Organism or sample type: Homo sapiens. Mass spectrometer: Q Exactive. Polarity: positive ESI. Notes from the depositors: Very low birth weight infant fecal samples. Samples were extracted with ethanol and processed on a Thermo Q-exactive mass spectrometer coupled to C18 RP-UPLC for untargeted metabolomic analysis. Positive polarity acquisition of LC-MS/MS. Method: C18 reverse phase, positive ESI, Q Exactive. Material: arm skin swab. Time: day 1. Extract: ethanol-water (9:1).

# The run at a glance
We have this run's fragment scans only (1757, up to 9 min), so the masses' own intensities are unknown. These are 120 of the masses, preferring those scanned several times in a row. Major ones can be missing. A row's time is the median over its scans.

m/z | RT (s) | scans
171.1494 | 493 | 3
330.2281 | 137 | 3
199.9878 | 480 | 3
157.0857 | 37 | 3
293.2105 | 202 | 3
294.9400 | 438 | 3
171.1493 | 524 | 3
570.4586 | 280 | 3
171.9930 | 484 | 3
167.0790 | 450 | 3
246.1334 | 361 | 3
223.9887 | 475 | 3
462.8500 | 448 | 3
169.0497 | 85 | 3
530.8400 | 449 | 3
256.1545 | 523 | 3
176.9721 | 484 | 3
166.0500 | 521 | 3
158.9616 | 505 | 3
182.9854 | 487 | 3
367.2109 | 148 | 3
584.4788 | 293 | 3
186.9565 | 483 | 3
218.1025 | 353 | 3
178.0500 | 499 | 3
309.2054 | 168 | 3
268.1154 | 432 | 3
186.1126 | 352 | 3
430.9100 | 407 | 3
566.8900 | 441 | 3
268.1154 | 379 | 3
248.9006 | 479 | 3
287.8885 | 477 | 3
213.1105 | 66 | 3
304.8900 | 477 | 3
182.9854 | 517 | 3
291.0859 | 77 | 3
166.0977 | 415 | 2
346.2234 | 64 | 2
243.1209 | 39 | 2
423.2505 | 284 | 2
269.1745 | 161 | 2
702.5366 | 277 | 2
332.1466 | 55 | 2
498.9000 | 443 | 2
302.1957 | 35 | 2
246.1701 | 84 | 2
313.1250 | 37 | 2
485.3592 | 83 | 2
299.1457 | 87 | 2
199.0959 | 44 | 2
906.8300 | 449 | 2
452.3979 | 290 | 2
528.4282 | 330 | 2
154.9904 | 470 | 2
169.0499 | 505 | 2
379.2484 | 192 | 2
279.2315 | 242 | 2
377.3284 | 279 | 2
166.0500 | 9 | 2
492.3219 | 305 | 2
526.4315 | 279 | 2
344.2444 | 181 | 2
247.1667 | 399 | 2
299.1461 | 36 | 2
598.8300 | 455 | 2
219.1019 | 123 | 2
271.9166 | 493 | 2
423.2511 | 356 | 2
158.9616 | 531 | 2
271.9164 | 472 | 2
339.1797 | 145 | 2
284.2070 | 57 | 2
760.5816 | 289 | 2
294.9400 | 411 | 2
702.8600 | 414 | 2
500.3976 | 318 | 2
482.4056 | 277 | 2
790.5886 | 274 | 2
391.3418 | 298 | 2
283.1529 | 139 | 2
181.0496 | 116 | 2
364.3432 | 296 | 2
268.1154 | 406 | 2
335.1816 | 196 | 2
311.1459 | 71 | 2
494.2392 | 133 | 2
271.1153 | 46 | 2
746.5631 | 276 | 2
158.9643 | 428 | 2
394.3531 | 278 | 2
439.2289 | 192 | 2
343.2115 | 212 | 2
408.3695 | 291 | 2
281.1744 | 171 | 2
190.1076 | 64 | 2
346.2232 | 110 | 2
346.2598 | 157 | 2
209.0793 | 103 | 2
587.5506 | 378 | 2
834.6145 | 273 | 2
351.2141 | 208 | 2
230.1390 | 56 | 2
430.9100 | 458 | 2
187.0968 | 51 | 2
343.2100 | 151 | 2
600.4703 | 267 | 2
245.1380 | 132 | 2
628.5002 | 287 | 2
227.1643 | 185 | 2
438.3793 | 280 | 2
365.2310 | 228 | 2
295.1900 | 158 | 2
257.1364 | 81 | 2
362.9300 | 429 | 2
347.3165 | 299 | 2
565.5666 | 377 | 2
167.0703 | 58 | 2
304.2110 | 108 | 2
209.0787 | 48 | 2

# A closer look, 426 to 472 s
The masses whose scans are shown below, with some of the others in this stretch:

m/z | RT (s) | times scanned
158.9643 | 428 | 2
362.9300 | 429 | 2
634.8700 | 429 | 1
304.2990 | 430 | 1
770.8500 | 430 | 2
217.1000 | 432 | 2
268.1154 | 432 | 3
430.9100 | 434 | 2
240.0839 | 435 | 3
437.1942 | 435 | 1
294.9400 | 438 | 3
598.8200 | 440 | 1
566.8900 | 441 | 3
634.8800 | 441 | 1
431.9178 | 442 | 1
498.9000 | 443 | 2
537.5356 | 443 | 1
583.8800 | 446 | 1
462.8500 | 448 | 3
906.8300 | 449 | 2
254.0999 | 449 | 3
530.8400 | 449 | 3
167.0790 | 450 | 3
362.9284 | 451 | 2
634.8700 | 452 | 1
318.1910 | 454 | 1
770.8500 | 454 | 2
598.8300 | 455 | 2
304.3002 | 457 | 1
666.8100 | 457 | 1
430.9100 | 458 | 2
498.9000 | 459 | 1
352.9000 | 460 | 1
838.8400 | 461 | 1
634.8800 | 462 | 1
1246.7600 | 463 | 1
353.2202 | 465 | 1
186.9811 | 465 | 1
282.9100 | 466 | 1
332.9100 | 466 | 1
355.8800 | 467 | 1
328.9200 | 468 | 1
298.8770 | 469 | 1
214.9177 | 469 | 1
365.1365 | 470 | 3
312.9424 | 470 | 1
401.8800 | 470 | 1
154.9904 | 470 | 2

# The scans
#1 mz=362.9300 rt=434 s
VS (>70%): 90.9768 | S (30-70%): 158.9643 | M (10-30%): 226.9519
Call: Likely salt cluster ion.

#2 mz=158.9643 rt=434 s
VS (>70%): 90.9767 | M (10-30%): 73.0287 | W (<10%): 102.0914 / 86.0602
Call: Likely salt cluster ion. A better scan would help confirm this.

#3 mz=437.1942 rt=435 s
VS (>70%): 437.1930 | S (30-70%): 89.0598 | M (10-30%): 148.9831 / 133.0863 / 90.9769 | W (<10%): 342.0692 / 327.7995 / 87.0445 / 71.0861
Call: Fragments with one fitting formula: 89.0598 C4H9O2+, 87.0445 C4H7O2+, 71.0861 C5H11+. Possible markers: 89.0598 (polyethylene glycol unit). No formula scored well. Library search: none.

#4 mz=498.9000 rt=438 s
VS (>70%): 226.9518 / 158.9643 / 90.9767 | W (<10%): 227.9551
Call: Likely salt cluster ion.

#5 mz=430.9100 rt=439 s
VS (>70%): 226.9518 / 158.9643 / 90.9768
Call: Likely salt cluster ion.

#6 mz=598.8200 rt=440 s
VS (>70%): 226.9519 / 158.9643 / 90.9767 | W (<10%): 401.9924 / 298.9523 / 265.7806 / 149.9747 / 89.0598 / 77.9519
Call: Likely inorganic or metal-containing ion.

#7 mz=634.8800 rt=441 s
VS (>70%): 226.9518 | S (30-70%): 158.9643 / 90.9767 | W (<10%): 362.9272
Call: Likely salt cluster ion.

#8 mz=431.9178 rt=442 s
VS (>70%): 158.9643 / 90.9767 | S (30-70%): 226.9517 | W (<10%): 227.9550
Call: Likely inorganic or metal-containing ion.

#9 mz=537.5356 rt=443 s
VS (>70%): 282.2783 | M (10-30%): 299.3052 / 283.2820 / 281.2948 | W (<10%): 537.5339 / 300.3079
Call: Tentatively N-[2-(hexadecanoylamino)ethyl]hexadecanamide, CCCCCCCCCCCCCCCC(=O)NCCNC(=O)CCCCCCCCCCCCCCC or a related isomer (C34H68N2O2, [M+H]+). Class: Fatty Acyls.
Fragment ions: m/z 537.5339 precursor; m/z 299.3052 C18H39N2O+; m/z 282.2783 C18H36NO+; m/z 281.2948 C18H37N2+

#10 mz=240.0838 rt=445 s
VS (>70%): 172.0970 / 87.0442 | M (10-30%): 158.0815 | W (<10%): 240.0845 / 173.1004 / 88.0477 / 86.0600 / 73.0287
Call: Ion formula probably C9H15NNaO5+. This ion alone may not settle the call.
Fragment ions: m/z 240.0845 precursor; m/z 172.0970 C8H14NO3+ (CHNaO2 lost); m/z 158.0815 C7H12NO3+ (C2H3NaO2 lost); m/z 87.0442 C4H7O2+ (C5H8NNaO3 lost); m/z 86.0600 C4H8NO+ (C5H7NaO4 lost); m/z 73.0287 C3H5O2+ (C6H10NNaO3 lost)

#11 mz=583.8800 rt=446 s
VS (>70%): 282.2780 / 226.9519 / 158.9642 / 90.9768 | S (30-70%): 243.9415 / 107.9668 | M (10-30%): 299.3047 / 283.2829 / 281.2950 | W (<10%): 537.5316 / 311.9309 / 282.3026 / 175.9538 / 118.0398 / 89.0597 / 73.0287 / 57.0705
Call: Likely inorganic or metal-containing ion. A better scan would help confirm this.

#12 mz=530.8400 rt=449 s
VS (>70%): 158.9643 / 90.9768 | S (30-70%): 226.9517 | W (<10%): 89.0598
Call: Probably not a sample metabolite as such: salt cluster ion, C5H9O12Cl2Na7K+.

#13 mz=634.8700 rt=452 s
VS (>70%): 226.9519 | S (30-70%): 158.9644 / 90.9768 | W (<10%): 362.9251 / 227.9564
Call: Likely inorganic or metal-containing ion.

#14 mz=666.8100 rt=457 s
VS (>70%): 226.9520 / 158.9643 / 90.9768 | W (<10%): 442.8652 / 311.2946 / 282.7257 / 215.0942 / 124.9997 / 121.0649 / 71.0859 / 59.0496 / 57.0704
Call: Likely inorganic or metal-containing ion.

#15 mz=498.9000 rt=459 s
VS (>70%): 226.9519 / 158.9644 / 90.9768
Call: Likely salt cluster ion.

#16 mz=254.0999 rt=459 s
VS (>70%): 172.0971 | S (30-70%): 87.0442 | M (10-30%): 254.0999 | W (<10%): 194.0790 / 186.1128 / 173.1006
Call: Tentatively 2-[acetyl(2-acetyloxyethyl)amino]ethyl acetate, CC(=O)OCCN(CCOC(C)=O)C(C)=O (C10H17NO5, [M+Na]+). Class: Carboxylic acids and derivatives.
Fragment ions: m/z 254.0999 precursor; m/z 194.0790 C8H13NNaO3+ (C2H4O2 lost); m/z 186.1128 C9H16NO3+ (CHNaO2 lost); m/z 172.0971 C8H14NO3+ (C2H3NaO2 lost); m/z 87.0442 C4H7O2+ (C6H10NNaO3 lost)
Structure candidates for C10H17NO5 [M+Na]+, most likely first: 2-[acetyl(2-acetyloxyethyl)amino]ethyl acetate, CC(=O)OCCN(CCOC(C)=O)C(C)=O (0.65); something else (0.35)

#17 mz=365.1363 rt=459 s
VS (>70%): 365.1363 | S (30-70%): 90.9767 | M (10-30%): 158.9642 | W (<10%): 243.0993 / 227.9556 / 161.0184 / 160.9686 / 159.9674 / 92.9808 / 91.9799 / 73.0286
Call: Ion formula probably C20H22NaO5+. This ion alone may not settle the call.

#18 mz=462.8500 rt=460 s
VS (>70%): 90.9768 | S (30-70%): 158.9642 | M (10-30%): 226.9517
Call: Probably not a sample metabolite as such: salt cluster ion, C4H8O10Cl2Na6K+.

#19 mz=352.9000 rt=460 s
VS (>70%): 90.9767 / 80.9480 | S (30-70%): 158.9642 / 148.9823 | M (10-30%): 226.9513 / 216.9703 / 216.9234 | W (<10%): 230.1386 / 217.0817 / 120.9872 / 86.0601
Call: Likely inorganic or metal-containing ion.

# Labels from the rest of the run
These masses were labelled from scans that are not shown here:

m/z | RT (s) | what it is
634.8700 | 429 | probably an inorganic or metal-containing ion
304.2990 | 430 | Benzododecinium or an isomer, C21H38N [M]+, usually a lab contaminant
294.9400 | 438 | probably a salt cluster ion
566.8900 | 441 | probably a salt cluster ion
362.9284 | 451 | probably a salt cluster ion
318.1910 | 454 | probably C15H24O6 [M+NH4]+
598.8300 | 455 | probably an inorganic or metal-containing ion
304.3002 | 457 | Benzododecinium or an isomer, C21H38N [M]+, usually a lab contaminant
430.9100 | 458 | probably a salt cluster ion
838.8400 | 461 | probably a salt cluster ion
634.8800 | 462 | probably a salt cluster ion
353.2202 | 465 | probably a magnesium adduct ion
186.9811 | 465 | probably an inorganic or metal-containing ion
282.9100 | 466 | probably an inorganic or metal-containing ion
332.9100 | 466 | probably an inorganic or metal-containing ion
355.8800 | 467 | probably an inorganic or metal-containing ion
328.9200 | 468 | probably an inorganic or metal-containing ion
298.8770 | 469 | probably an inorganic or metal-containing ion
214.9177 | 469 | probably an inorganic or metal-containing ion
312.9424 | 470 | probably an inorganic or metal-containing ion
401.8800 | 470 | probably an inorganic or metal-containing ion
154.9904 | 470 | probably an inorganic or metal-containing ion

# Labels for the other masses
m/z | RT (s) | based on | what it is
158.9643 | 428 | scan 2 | probably a salt cluster ion
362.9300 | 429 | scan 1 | probably a salt cluster ion
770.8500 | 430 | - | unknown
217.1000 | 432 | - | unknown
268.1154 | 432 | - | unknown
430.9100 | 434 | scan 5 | probably a salt cluster ion
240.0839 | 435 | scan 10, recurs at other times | tentatively C9H15NNaO5+ (perhaps background, or a peak's tail)
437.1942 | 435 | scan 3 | unknown
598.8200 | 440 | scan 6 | probably an inorganic or metal-containing ion
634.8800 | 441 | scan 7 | probably a salt cluster ion
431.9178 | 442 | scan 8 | probably an inorganic or metal-containing ion
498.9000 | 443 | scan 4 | probably a salt cluster ion
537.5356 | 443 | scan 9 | tentatively N-[2-(hexadecanoylamino)ethyl]hexadecanamide or an isomer, C34H68N2O2 [M+H]+, usually a lab contaminant
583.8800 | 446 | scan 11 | probably an inorganic or metal-containing ion
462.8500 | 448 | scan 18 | probably a salt cluster ion
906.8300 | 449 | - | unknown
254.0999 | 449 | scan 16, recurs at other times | tentatively 2-[acetyl(2-acetyloxyethyl)amino]ethyl acetate, C10H17NO5 [M+Na]+, usually a lab contaminant (perhaps background, or a peak's tail)
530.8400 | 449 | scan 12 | probably a salt cluster ion
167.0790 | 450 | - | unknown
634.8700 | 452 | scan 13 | probably an inorganic or metal-containing ion
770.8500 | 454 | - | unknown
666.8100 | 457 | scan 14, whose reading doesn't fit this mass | unknown
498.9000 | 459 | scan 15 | probably a salt cluster ion
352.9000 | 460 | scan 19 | probably an inorganic or metal-containing ion
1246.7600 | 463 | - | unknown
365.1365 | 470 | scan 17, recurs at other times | tentatively C20H22NaO5+ (perhaps background, or a peak's tail)